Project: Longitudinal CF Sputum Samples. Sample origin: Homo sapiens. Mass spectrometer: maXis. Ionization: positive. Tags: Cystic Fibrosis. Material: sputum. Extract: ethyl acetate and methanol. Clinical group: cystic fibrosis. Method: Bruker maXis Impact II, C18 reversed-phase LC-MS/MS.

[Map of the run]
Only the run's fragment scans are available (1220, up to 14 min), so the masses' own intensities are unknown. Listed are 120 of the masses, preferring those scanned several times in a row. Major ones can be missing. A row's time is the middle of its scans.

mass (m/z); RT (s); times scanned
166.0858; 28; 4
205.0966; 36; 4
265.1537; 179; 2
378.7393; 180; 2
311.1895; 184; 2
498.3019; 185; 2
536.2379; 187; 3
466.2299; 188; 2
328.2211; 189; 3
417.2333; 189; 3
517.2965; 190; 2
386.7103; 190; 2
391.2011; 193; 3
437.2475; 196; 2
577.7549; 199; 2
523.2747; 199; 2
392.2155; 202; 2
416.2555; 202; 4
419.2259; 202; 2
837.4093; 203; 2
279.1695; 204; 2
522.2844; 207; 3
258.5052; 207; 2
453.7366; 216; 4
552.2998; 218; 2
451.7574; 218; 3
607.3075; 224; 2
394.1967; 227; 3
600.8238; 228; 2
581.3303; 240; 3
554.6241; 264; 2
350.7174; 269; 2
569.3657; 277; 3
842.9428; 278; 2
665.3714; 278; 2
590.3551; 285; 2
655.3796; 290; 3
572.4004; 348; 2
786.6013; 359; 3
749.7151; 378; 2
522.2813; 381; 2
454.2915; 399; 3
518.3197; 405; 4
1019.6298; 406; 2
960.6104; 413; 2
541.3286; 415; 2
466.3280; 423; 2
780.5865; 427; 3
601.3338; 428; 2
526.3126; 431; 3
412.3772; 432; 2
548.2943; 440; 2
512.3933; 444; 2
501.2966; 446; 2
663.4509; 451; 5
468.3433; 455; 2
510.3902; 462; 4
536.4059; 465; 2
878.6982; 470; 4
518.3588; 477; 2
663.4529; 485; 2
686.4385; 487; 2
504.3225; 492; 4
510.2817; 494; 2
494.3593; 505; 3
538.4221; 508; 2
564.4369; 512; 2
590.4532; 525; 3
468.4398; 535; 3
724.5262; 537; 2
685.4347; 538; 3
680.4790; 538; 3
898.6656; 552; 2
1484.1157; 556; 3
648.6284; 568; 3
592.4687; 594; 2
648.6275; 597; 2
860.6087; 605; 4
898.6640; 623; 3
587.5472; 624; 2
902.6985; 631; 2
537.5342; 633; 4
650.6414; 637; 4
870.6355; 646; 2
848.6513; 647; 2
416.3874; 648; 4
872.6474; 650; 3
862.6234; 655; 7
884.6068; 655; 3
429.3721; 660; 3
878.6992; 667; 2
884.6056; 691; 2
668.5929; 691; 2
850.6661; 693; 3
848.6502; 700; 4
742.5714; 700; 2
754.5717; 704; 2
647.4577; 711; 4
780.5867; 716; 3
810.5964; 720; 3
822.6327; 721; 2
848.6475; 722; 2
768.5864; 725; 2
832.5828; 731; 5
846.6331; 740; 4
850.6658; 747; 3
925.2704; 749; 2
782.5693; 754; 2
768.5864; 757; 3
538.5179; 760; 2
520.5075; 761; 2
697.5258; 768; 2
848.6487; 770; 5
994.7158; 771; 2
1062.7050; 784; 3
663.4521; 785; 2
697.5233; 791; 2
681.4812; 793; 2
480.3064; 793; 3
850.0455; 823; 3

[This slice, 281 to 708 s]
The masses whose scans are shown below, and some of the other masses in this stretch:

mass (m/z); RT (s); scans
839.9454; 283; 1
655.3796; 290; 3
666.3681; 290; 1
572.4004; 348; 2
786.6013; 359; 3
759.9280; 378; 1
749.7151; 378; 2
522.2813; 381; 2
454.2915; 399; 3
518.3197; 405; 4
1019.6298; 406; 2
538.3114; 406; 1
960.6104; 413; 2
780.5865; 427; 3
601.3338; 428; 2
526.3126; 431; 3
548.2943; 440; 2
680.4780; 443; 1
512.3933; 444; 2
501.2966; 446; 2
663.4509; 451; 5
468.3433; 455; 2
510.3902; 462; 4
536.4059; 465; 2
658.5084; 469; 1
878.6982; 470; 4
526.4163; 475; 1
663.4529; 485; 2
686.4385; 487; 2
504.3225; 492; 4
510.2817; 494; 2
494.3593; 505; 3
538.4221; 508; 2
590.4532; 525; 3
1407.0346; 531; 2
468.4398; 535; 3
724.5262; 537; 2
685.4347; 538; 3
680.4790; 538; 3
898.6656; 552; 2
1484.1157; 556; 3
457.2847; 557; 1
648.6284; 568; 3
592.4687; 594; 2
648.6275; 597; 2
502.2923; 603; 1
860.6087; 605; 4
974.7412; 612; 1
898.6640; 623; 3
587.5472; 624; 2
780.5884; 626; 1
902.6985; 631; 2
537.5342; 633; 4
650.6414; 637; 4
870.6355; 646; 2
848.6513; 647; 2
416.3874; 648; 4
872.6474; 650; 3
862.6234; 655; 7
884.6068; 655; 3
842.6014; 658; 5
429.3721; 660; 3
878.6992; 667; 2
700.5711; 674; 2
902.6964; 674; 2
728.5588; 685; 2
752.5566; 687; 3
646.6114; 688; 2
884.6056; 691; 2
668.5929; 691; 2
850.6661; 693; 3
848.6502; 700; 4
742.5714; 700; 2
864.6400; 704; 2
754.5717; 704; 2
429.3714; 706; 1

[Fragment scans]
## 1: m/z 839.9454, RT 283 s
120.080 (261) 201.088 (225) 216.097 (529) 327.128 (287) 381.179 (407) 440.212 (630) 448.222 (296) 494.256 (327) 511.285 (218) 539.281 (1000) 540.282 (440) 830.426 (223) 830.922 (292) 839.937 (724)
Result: Fragments with one fitting formula: 120.080 C8H10N+. Often a marker: 120.080 (phenylalanine immonium); isomers are possible. No formula scored well. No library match.

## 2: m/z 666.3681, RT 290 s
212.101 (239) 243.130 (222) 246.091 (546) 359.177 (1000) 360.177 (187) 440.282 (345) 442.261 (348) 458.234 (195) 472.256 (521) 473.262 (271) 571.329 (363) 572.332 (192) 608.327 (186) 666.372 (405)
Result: No formula scored well. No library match.

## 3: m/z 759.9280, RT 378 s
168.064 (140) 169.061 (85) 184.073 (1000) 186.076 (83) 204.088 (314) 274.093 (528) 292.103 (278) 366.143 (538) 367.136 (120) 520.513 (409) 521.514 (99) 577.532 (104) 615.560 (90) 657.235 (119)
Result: No formula scored well. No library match.

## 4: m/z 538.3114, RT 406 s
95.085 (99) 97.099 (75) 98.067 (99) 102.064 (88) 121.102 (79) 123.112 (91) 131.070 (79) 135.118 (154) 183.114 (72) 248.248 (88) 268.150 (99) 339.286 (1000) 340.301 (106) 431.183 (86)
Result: Ion formula probably C25H49NO9P+. Confidence 0.58. Likely class: Glycerophospholipids.

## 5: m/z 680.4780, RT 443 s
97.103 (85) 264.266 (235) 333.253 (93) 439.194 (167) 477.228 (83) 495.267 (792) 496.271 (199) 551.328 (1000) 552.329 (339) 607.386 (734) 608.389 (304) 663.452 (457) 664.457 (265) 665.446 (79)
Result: Mass differences fit NH3 to 663.452. [M+NH4]+ of C42H63O4P, probably Tris(2,4-di-tert-butylphenyl)phosphate, CC(C)(C)c1ccc(OP(=O)(Oc2ccc(C(C)(C)C)cc2C(C)(C)C)Oc2ccc(C(C)(C)C)cc2C(C)(C)C)c(C(C)(C)C)c1. A better scan would help confirm this. Confidence 0.75.
Ranked candidates for C42H63O4P [M+NH4]+: 0.75 Tris(2,4-di-tert-butylphenyl)phosphate, CC(C)(C)c1ccc(OP(=O)(Oc2ccc(C(C)(C)C)cc2C(C)(C)C)Oc2ccc(C(C)(C)C)cc2C(C)(C)C)c(C(C)(C)C)c1 | 0.25 other

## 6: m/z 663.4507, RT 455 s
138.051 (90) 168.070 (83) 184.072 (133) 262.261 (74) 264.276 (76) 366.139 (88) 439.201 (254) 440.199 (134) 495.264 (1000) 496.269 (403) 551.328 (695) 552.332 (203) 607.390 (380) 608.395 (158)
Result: Likely Tris(2,4-di-tert-butylphenyl)phosphate, CC(C)(C)c1ccc(OP(=O)(Oc2ccc(C(C)(C)C)cc2C(C)(C)C)Oc2ccc(C(C)(C)C)cc2C(C)(C)C)c(C(C)(C)C)c1 or a close isomer (C42H63O4P, [M+H]+). Confidence 0.70. Likely class: Organic phosphoric acids and derivatives.
Ranked candidates for C42H63O4P [M+H]+: 0.39 Tris(2,4-di-tert-butylphenyl)phosphate, CC(C)(C)c1ccc(OP(=O)(Oc2ccc(C(C)(C)C)cc2C(C)(C)C)Oc2ccc(C(C)(C)C)cc2C(C)(C)C)c(C(C)(C)C)c1 | 0.61 other

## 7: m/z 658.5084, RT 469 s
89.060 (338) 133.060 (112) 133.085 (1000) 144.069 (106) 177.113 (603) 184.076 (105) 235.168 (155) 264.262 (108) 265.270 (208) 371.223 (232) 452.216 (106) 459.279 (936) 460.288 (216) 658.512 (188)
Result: Ion C33H72NO11+, likely [M+NH4]+ of C33H68O11; structure open. Confidence 0.71.
Ranked candidates for C33H68O11 [M+NH4]+: 0.10 C13-Alcohol-10-ethoxylate, CCCCCCCCCCCCCOCCOCCOCCOCCOCCOCCOCCOCCOCCOCCO | 0.90 other

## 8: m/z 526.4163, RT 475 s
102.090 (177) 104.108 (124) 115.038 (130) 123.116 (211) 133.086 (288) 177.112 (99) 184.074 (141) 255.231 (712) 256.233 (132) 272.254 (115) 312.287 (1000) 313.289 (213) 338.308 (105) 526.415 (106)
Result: Fragments with one fitting formula: 133.086 C6H13O3+, 123.116 C9H15+, 115.038 C5H7O3+. Often a marker: 133.086 (polyethylene glycol unit); isomers are possible. No formula scored well. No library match.

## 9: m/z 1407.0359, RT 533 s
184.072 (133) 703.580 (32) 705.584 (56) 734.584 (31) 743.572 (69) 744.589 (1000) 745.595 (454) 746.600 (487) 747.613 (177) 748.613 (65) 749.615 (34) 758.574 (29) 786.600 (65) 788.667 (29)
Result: Ion formula probably C78H146N5O12P2+. Another ion of the same compound would help confirm this. Much of the strong signal is not assigned to this ion.

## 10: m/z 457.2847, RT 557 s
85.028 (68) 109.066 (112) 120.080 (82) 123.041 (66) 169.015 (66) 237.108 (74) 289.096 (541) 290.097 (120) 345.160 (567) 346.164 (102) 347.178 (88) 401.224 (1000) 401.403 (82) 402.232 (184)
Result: Ion formula probably C28H42O3P+. A better scan would help confirm this.

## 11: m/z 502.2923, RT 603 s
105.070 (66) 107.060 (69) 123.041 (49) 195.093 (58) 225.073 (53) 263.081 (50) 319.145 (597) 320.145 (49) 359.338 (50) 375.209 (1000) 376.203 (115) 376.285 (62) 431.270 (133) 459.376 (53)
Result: Fragments with one fitting formula: 107.060 C6H7N2+, 105.070 C8H9+. No formula scored well. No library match.

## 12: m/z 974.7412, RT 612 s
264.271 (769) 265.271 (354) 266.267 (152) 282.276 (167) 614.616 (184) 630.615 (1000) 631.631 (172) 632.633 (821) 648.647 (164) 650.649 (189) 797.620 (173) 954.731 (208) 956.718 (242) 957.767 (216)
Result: Composition C54H102NO13+; not identified further. The selected precursor is its M+2 isotope peak.

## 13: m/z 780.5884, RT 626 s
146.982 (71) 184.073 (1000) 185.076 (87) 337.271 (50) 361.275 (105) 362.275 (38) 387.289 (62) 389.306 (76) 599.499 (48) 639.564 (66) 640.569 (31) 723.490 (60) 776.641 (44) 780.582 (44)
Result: Composition C45H83NO7P+; not identified further. Confidence 0.95. Likely class: Glycerophospholipids. A better scan would help confirm this.

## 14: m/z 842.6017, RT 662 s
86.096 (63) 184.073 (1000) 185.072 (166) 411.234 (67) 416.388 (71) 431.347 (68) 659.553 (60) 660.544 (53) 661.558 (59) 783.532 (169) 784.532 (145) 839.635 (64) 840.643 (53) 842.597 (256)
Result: Composition C48H86NNaO7P+; not identified further. Confidence 0.92. Likely class: Glycerophospholipids. Another ion of the same compound would help confirm this.

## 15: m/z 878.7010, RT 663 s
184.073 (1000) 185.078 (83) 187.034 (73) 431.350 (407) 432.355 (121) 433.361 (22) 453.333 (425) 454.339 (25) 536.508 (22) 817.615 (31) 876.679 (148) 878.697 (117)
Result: [M+H]+ of PC O-44:5, C52H96NO7P (rule-based lipid annotation).

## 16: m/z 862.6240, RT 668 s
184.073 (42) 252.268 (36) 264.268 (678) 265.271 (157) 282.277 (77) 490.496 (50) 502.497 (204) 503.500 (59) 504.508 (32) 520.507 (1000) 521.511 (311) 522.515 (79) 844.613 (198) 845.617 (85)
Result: C46H87NO13, seen as [M+H]+: Hex2Cer 18:1;O2/16:0. Compound class: dihexosylceramide.

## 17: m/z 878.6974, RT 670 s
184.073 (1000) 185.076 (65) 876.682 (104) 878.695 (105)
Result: Level 3: PC O-44:5 | C52H96NO7P | [M+H]+.

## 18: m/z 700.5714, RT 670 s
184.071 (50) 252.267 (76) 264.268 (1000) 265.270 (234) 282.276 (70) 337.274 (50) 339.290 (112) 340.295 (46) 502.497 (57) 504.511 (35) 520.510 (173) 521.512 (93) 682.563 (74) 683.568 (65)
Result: The fragments point to hexosylceramide: HexCer 18:1;O2/16:0, C40H77NO8, [M+H]+.

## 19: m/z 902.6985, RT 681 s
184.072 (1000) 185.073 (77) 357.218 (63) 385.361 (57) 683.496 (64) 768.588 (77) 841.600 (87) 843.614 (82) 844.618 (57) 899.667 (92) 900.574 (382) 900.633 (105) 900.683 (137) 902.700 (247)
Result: Ion C54H97NO7P+, likely [M+H]+ of C54H96NO7P; structure open. Confidence 0.75. Likely class: Glycerophospholipids.

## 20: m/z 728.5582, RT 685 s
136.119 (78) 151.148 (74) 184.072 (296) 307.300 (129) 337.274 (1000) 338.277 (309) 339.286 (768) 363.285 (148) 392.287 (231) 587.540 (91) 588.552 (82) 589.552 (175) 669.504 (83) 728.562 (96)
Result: Composition C41H79NO7P+; not identified further. Confidence 0.98. Likely class: Glycerophospholipids.

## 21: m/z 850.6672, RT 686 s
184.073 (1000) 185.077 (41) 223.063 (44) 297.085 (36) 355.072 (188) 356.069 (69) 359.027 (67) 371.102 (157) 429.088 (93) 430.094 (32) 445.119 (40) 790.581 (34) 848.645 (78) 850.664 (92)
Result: Ion C50H93NO7P+, likely [M+H]+ of C50H92NO7P; structure open. Confidence 0.94. Likely class: Glycerophospholipids.

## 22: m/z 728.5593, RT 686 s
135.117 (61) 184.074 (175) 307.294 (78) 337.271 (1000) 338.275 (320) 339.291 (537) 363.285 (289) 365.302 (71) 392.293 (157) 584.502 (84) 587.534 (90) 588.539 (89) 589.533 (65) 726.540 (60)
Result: Composition C41H79NO7P+; not identified further. Confidence 1.00. Likely class: Glycerophospholipids.

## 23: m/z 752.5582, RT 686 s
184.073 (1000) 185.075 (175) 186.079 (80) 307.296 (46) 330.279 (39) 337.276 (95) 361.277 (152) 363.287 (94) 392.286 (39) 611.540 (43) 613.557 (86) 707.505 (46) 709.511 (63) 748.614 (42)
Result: Composition C43H79NO7P+; not identified further. Confidence 0.93. Likely class: Glycerophospholipids.

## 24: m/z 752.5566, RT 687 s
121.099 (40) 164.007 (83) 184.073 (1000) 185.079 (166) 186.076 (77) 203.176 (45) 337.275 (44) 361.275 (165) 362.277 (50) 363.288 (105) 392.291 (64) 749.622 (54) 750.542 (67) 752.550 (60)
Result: Composition C43H79NO7P+; not identified further. Confidence 0.99.

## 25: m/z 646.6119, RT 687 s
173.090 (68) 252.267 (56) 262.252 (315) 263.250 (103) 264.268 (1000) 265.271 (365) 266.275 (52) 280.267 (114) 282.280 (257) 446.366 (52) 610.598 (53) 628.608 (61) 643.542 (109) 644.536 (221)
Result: Cer 42:3;O2, C42H79NO3, [M+H]+; ceramide by its class-specific fragments.

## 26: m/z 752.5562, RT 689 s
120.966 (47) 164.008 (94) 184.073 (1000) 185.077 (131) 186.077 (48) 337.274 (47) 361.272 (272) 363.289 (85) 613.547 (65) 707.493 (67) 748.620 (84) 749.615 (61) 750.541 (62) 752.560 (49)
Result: Composition C43H79NO7P+; not identified further. Confidence 0.99. Likely class: Glycerophospholipids.

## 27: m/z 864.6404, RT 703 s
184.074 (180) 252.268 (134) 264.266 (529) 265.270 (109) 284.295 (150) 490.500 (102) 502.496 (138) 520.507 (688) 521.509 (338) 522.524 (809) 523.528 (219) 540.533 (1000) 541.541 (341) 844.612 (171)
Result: Ion C46H90NO13+, likely [M+H]+ of C46H89NO13; structure open. Confidence 0.96. Likely class: Sphingolipids.

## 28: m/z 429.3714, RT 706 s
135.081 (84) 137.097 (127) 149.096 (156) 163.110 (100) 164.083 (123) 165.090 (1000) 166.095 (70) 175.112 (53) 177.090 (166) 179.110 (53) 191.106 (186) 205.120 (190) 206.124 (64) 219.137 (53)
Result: Composition C29H49O2+; not identified further. Confidence 0.98. Likely class: Prenol lipids.
Ranked candidates for C29H48O2 [M+H]+: 0.26 Cc1c(C)c2c(c(C)c1O)CCC(C)(C=CCC(C)CCCC(C)CCCC(C)C)O2 | 0.74 other

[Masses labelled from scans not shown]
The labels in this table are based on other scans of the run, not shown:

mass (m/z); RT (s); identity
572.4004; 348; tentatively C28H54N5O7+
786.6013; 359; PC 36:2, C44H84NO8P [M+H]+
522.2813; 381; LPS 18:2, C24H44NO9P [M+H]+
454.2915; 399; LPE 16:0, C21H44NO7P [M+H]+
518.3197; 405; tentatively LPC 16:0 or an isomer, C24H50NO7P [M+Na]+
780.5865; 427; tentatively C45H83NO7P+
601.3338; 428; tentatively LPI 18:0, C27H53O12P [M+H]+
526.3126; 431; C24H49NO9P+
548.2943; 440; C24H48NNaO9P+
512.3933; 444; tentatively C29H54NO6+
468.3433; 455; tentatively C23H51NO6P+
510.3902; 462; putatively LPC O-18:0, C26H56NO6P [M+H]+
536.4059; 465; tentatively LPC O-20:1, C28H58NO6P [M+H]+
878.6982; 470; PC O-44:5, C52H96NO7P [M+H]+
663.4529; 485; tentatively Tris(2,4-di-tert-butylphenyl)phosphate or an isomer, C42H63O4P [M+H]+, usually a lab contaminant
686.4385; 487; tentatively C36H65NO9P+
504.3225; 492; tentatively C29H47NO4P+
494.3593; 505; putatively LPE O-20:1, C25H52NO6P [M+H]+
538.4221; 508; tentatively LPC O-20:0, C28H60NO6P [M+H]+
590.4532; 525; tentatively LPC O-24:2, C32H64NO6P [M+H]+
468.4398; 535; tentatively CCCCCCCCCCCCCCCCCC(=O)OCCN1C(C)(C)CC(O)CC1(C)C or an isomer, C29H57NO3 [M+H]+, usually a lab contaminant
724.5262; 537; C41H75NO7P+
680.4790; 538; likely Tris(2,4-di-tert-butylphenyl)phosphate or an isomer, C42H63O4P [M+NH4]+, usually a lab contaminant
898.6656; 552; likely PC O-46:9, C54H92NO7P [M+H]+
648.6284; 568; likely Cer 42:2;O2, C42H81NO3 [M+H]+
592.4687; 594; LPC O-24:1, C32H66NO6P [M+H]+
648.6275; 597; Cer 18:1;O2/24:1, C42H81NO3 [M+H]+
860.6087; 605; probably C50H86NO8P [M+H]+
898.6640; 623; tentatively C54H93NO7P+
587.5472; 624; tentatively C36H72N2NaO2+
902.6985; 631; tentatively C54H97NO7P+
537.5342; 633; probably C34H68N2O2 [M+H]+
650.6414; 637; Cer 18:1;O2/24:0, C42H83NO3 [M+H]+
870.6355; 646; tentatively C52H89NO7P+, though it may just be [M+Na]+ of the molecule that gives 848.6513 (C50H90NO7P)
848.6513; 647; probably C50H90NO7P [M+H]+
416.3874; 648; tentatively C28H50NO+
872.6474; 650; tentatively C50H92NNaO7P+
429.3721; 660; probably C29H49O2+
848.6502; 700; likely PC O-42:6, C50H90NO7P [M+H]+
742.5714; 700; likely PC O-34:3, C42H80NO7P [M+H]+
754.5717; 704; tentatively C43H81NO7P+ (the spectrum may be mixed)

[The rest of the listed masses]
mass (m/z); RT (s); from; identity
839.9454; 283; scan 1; unknown
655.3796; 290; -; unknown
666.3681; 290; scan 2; unknown
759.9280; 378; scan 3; unknown
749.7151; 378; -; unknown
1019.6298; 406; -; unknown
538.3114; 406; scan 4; tentatively C25H49NO9P+
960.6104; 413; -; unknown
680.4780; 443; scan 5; likely Tris(2,4-di-tert-butylphenyl)phosphate, C42H63O4P [M+NH4]+, usually a lab contaminant
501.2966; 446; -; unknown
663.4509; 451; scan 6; likely Tris(2,4-di-tert-butylphenyl)phosphate or an isomer, C42H63O4P [M+H]+, usually a lab contaminant
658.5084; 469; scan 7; probably C33H68O11 [M+NH4]+
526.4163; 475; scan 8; unknown
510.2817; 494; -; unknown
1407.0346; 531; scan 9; tentatively C78H146N5O12P2+ (the spectrum may be mixed)
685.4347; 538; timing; probably [M+Na]+ of the molecule that gives 680.4790 (likely Tris(2,4-di-tert-butylphenyl)phosphate or an isomer), usually a lab contaminant
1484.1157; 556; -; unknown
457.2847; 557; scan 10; tentatively C28H42O3P+
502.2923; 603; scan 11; unknown
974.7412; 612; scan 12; perhaps an isotope peak of C54H102NO13+
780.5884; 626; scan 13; probably C45H83NO7P+
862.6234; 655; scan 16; putatively Hex2Cer 18:1;O2/16:0, C46H87NO13 [M+H]+
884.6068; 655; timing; probably [M+Na]+ of the molecule that gives 862.6234 (putatively Hex2Cer 18:1;O2/16:0)
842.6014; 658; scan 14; probably C48H86NNaO7P+
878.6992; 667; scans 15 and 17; PC O-44:5, C52H96NO7P [M+H]+
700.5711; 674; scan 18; HexCer 18:1;O2/16:0, C40H77NO8 [M+H]+
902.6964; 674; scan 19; probably C54H96NO7P [M+H]+
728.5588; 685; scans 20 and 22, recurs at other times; C41H79NO7P+ (perhaps background, or a peak's tail)
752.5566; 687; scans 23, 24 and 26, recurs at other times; C43H79NO7P+ (perhaps background, or a peak's tail)
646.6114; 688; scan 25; Cer 42:3;O2, C42H79NO3 [M+H]+
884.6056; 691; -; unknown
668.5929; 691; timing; probably [M+Na]+ of the molecule that gives 646.6114 (Cer 42:3;O2)
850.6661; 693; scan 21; probably C50H92NO7P [M+H]+
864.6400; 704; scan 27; probably C46H89NO13 [M+H]+
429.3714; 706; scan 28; C29H49O2+

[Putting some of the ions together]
- At 538 s, 2 masses probably come from one molecule, likely Tris(2,4-di-tert-butylphenyl)phosphate or an isomer (C42H63O4P), usually a lab contaminant: 680.4790 [M+NH4]+ and 685.4347 [M+Na]+.
- At 655 s, 2 masses probably come from one molecule, putatively Hex2Cer 18:1;O2/16:0 (C46H87NO13): 862.6234 [M+H]+ and 884.6068 [M+Na]+.
- At 688 s, 2 masses probably come from one molecule, Cer 42:3;O2 (C42H79NO3): 646.6114 [M+H]+ and 668.5929 [M+Na]+.